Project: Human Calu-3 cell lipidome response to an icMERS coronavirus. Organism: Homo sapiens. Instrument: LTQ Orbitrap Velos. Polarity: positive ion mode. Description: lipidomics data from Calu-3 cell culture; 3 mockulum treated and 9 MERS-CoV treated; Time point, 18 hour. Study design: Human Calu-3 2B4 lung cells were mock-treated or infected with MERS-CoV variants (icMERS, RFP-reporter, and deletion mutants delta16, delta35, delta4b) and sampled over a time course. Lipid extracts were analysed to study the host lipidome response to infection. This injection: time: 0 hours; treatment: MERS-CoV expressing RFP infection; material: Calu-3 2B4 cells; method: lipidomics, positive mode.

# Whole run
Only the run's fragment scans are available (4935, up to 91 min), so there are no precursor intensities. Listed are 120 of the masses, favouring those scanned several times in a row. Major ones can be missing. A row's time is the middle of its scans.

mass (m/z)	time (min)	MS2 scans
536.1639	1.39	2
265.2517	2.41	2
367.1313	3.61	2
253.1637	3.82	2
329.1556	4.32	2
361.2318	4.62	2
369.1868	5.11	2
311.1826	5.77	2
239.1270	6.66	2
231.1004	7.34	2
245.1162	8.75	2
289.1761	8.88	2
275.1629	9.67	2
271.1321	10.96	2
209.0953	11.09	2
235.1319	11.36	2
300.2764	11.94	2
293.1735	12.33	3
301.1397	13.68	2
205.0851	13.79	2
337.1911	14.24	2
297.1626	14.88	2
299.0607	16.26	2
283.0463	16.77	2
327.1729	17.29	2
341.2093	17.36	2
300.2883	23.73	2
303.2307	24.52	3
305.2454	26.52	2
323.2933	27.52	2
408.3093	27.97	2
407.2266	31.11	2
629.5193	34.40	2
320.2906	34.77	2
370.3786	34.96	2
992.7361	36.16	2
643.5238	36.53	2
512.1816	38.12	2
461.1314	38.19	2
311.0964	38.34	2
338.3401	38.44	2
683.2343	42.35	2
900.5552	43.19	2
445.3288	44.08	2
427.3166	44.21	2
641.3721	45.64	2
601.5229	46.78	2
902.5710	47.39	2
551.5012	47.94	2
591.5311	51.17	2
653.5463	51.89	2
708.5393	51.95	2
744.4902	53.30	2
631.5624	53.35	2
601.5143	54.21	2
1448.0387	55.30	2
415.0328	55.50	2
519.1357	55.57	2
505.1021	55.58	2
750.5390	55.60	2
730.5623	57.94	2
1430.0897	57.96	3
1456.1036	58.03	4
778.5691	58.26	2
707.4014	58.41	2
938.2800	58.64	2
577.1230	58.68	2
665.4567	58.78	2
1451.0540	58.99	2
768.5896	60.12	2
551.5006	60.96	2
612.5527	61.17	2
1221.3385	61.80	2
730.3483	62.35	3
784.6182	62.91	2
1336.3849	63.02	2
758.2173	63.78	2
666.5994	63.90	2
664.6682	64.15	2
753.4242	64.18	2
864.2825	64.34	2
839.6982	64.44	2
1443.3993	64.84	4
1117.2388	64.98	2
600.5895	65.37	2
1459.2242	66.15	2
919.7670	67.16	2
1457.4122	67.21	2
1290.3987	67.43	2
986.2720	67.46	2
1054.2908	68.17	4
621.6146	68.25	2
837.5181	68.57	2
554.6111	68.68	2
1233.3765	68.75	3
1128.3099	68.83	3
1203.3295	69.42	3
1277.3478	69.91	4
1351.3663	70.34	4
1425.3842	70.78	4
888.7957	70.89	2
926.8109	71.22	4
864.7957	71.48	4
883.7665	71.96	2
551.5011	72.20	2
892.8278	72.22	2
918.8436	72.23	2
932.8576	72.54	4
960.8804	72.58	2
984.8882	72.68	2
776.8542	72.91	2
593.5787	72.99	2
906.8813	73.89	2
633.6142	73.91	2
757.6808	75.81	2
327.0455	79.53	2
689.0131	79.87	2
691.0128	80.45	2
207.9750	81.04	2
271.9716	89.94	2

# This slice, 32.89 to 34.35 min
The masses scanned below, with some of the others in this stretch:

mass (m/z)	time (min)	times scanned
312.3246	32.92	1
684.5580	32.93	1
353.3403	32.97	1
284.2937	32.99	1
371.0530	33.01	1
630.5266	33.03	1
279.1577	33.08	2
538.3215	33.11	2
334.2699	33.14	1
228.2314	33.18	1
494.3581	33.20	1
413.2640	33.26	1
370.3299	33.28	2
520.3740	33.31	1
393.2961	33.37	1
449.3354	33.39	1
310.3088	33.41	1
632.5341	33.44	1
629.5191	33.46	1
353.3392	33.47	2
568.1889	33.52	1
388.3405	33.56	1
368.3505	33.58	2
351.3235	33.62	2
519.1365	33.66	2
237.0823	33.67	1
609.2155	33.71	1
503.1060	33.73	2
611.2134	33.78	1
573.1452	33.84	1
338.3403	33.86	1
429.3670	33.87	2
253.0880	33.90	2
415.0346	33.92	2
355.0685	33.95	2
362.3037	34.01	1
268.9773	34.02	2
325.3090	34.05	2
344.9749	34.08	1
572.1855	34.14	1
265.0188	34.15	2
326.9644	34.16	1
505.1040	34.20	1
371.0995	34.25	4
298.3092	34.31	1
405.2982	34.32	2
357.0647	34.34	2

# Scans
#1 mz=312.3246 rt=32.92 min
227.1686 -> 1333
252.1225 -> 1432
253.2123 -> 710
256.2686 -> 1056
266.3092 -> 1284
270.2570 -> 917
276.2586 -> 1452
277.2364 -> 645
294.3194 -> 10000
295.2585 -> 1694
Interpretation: Ion formula probably C20H42NO+.

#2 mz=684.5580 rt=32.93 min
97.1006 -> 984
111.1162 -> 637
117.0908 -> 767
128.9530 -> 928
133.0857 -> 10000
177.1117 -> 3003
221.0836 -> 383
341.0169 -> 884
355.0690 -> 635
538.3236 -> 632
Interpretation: Assigned product ions: 117.0908 C6H13O2+, 111.1162 C8H15+, 97.1006 C7H13+. Tentatively CCCCCCCCCCCCCCCCCCOCCOCCOCCOCCOCCOCCOCCOCCOCCO or a related isomer (C36H74O10, [M+NH4]+). (p = 0.62) Likely class: Organooxygen compounds.

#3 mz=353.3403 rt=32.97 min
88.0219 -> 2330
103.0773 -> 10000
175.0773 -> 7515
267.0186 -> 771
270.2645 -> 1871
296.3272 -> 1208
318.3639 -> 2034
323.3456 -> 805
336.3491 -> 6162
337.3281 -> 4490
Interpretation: Ion formula probably C23H45O2+. A better scan would help confirm this. Some main peaks are unassigned, so the spectrum may be mixed.

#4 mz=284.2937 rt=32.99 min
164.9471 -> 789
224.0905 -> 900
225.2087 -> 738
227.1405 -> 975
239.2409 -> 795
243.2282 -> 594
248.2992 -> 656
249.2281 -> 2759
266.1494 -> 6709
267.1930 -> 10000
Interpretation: Ion formula probably C18H38NO+. Some main peaks are unassigned, so the spectrum may be mixed.

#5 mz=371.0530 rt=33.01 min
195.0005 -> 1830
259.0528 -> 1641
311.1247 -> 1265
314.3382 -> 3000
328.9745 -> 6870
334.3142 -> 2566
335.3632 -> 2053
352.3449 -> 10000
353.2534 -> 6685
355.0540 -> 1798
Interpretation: Reads as metal adduct ion. A better scan would help confirm this. (p = 0.74)

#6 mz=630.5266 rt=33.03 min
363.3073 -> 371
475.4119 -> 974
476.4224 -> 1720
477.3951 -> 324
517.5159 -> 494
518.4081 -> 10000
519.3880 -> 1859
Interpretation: Reads as inorganic or metal-containing ion. A better scan would help confirm this. (p = 0.78)

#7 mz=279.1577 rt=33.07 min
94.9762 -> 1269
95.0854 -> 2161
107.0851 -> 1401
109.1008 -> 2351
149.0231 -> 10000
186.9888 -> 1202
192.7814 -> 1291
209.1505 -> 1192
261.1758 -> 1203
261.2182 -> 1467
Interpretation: Fragments: 149.0231 C8H5O3+, 109.1008 C8H13+, 107.0851 C8H11+, 95.0854 C7H11+. Likely formula C16H22O4 ([M+H]+, ion C16H23O4+). (p = 0.83).
Chance of each structure for C16H22O4 [M+H]+: Dibutyl phthalate, CCCCOC(=O)c1ccccc1C(=O)OCCCC: 9%; Octyl hydrogen phthalate, CCCCCCCCOC(=O)c1ccccc1C(=O)O: 3%; not listed: 88%

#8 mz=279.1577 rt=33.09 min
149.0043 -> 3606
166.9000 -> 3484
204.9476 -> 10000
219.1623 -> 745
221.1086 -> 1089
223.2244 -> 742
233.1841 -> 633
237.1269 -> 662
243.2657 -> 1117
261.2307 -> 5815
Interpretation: The ion is C16H23O4+. A better scan would help confirm this. Some main peaks are unassigned, so the spectrum may be mixed.

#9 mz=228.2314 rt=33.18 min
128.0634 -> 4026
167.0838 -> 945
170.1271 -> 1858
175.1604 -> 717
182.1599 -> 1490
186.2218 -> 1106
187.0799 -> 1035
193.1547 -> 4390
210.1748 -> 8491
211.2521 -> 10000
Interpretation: Losses from the precursor: C2H2O to 186.2218. Ion formula probably C14H30NO+. A better scan would help confirm this. Some main peaks are unassigned, so the spectrum may be mixed.

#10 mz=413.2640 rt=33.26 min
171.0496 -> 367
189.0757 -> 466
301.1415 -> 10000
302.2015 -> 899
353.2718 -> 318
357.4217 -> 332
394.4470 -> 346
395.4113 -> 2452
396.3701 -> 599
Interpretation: Ion formula probably C24H38NaO4+. (p = 0.66). Likely class: Benzene and substituted derivatives.
Chance of each structure for C24H38O4 [M+Na]+: Dioctyl Phthalate, CCCCCCCCOC(=O)c1ccccc1C(=O)OCCCCCCCC: 26%; Diisooctyl phthalate, CC(C)CCCCCOC(=O)c1ccccc1C(=O)OCCCCCC(C)C: 5%; not listed: 69%

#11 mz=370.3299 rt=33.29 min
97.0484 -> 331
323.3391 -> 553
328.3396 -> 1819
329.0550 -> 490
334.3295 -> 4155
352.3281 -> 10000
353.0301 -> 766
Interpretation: Ion formula probably C22H44NO3+. A better scan would help confirm this. Some main peaks are unassigned, so the spectrum may be mixed.

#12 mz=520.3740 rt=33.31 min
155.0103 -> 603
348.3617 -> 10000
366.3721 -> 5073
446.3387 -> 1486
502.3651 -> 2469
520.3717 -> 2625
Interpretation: Losses from the precursor: H2O to 502.3651. Fragments: 502.3651 C27H53NO5P+, 366.3721 C24H48NO+, 348.3617 C24H46N+. Likely the lipid LPC O-19:2 (C27H54NO6P, [M+H]+). (p = 0.81)

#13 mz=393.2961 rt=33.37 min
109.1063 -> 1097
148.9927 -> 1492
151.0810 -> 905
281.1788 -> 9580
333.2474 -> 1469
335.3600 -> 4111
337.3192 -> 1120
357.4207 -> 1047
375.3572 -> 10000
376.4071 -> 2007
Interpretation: The ion is C22H42NaO4+. Another ion of the same compound would help confirm this.

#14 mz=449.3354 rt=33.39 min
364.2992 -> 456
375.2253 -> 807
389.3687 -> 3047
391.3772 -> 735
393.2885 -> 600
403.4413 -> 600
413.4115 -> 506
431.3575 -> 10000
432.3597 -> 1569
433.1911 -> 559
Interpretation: Ion formula probably C26H45N2O4+. A better scan would help confirm this. Some main peaks are unassigned, so the spectrum may be mixed.

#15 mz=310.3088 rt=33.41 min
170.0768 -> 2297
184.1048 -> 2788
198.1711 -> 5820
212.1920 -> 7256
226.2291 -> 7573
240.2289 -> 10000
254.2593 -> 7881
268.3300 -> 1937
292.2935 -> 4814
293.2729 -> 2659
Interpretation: Ion formula probably C20H40NO+. Some main peaks are unassigned, so the spectrum may be mixed.

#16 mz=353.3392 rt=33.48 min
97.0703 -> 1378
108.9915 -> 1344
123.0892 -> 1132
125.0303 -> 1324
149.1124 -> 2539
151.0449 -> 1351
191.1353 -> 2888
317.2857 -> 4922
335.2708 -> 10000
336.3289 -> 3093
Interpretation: The ion is C23H45O2+. A better scan would help confirm this. Some main peaks are unassigned, so the spectrum may be mixed.

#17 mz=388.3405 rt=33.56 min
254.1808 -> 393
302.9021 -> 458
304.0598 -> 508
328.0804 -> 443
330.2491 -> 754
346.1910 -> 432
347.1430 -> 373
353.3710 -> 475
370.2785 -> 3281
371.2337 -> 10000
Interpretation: Ion formula probably C22H46NO4+. A better scan would help confirm this. Some main peaks are unassigned, so the spectrum may be mixed.

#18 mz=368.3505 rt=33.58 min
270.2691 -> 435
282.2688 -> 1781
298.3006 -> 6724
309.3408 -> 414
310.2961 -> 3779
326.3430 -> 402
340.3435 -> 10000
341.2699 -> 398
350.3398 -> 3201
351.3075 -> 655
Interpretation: Ion formula probably C23H46NO2+. A better scan would help confirm this. Some main peaks are unassigned, so the spectrum may be mixed.

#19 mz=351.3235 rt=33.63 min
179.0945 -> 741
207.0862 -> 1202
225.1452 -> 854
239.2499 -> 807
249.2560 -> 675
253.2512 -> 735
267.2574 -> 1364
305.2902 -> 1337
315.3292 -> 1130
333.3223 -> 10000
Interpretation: Ion formula probably C23H43O2+. A better scan would help confirm this. Some main peaks are unassigned, so the spectrum may be mixed.

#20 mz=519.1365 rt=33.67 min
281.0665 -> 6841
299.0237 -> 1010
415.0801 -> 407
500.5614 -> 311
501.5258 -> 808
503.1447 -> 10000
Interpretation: Reads as siloxane background ion. A better scan would help confirm this. (p = 0.93)

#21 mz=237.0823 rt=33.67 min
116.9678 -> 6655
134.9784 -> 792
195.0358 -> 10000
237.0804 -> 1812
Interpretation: Reads as inorganic or metal-containing ion. (p = 0.93)

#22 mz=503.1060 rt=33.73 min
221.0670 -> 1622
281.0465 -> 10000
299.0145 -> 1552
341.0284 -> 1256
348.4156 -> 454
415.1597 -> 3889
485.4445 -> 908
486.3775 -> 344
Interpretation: Reads as siloxane background ion. A better scan would help confirm this. (p = 0.93)

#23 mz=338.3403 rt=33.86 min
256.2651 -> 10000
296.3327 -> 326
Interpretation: Ion formula probably C22H44NO+.

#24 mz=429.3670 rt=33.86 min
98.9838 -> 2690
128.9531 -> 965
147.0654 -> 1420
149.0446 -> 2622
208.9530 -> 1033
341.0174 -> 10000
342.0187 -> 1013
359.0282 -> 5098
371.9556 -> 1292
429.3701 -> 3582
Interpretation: Reads as siloxane background ion. (p = 0.95)

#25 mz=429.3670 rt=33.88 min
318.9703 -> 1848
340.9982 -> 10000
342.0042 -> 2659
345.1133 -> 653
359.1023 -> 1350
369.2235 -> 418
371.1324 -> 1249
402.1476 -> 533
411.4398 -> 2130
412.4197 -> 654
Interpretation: Reads as siloxane background ion. A better scan would help confirm this. (p = 0.93)

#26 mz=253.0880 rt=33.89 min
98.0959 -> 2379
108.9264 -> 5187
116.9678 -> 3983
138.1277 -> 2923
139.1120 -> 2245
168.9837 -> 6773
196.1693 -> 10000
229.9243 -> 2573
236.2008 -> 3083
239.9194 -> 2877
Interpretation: By mass alone: 139.1120 C9H15O+. No formula scored well. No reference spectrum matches.

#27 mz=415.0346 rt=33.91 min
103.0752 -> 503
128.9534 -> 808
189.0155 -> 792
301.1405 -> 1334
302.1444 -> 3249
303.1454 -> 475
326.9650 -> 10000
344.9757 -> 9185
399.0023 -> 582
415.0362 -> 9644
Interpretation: Reads as inorganic or metal-containing ion. (p = 0.80)

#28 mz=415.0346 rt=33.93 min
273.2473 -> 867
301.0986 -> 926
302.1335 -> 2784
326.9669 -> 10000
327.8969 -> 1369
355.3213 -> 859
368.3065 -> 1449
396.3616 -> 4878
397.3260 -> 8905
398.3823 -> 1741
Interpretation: Reads as inorganic or metal-containing ion. A better scan would help confirm this. (p = 0.78)

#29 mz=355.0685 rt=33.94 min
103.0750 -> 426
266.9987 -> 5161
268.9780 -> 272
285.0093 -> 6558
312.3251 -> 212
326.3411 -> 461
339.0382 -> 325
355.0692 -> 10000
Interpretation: Reads as siloxane background ion. (p = 0.95)

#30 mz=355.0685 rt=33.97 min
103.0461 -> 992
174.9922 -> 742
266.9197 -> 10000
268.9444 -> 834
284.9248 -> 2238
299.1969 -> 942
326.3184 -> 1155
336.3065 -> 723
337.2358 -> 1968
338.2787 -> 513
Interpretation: Reads as siloxane background ion. A better scan would help confirm this. (p = 0.93)

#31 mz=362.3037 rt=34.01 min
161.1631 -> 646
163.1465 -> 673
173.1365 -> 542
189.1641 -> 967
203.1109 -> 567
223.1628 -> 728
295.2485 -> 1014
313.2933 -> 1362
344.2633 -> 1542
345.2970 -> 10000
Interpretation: Ion formula probably C23H40NO2+. Some main peaks are unassigned, so the spectrum may be mixed.

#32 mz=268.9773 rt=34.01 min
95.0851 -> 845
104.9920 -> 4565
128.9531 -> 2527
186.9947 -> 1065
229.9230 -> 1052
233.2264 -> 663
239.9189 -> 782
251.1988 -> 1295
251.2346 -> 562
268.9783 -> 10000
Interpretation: No formula scored well. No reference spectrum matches.

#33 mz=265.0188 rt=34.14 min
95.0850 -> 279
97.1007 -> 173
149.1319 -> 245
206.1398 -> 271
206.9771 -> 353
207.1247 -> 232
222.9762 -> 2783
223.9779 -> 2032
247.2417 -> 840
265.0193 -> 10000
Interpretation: No formula scored well. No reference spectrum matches.

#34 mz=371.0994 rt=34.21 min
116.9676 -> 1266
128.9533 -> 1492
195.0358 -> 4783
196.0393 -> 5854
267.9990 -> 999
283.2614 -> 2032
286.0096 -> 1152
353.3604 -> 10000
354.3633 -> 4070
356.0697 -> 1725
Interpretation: Reads as siloxane background ion. A better scan would help confirm this. (p = 0.93)

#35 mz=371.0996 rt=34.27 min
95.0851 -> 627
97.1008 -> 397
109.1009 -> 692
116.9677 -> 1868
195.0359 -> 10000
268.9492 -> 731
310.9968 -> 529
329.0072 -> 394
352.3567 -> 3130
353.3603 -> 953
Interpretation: Reads as siloxane background ion. A better scan would help confirm this. (p = 0.93)

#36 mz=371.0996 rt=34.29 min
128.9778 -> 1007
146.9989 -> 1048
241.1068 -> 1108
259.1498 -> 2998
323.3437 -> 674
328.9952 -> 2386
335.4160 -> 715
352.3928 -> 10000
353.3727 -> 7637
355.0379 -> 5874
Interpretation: Reads as siloxane background ion. A better scan would help confirm this. (p = 0.93)

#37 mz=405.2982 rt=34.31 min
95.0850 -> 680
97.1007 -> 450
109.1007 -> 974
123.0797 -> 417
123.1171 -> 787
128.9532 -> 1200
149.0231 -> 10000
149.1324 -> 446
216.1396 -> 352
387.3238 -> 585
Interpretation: Assigned ions: 149.1324 C11H17+, 149.0231 C8H5O3+, 123.1171 C9H15+, 109.1007 C8H13+, 97.1007 C7H13+, 95.0850 C7H11+. Ion formula probably C25H41O4+. (p = 0.69)

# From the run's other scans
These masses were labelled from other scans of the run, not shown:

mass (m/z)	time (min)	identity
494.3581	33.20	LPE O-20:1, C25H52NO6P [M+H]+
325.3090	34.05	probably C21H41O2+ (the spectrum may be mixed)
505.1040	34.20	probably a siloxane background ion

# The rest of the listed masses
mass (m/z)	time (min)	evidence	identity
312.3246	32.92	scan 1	tentatively C20H42NO+
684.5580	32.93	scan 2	tentatively CCCCCCCCCCCCCCCCCCOCCOCCOCCOCCOCCOCCOCCOCCOCCO or an isomer, C36H74O10 [M+NH4]+, usually a lab contaminant
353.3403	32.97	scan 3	tentatively C23H45O2+ (the spectrum may be mixed)
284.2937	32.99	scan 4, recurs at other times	tentatively C18H38NO+ (the spectrum may be mixed) (perhaps background, or a peak's tail)
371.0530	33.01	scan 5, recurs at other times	probably a metal adduct ion (perhaps background, or a peak's tail)
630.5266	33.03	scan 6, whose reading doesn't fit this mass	not assigned
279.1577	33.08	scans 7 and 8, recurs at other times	probably C16H22O4 [M+H]+ (perhaps background, or a peak's tail)
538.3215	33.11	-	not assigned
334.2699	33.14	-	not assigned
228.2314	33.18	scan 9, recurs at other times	tentatively C14H30NO+ (the spectrum may be mixed) (perhaps background, or a peak's tail)
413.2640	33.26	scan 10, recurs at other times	tentatively C24H38NaO4+ (perhaps background, or a peak's tail)
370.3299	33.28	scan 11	tentatively C22H44NO3+ (the spectrum may be mixed)
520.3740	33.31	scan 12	likely LPC O-19:2, C27H54NO6P [M+H]+
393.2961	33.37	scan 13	probably C22H42NaO4+
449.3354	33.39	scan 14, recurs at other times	tentatively C26H45N2O4+ (the spectrum may be mixed) (perhaps background, or a peak's tail)
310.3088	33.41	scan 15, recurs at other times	tentatively C20H40NO+ (the spectrum may be mixed) (perhaps background, or a peak's tail)
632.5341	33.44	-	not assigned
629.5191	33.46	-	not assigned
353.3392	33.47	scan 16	probably C23H45O2+ (the spectrum may be mixed)
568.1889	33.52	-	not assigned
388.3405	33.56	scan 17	tentatively C22H46NO4+ (the spectrum may be mixed)
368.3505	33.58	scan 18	tentatively C23H46NO2+ (the spectrum may be mixed)
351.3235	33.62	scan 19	tentatively C23H43O2+ (the spectrum may be mixed)
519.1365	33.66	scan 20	probably a siloxane background ion
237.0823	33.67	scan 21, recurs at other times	probably an inorganic or metal-containing ion (perhaps background, or a peak's tail)
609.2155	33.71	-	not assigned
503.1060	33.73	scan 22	probably a siloxane background ion
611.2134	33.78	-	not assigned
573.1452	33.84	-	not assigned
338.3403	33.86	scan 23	tentatively C22H44NO+
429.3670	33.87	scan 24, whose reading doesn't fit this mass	not assigned
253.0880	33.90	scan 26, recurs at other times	not assigned (perhaps background, or a peak's tail)
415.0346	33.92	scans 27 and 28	probably an inorganic or metal-containing ion
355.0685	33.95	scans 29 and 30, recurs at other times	probably a siloxane background ion (perhaps background, or a peak's tail)
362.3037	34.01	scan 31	tentatively C23H40NO2+ (the spectrum may be mixed)
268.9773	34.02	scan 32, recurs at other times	not assigned (perhaps background, or a peak's tail)
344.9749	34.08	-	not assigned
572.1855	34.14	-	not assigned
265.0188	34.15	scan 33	not assigned
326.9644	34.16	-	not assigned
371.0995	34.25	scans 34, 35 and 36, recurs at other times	probably a siloxane background ion (perhaps background, or a peak's tail)
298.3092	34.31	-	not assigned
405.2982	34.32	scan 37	tentatively C25H41O4+
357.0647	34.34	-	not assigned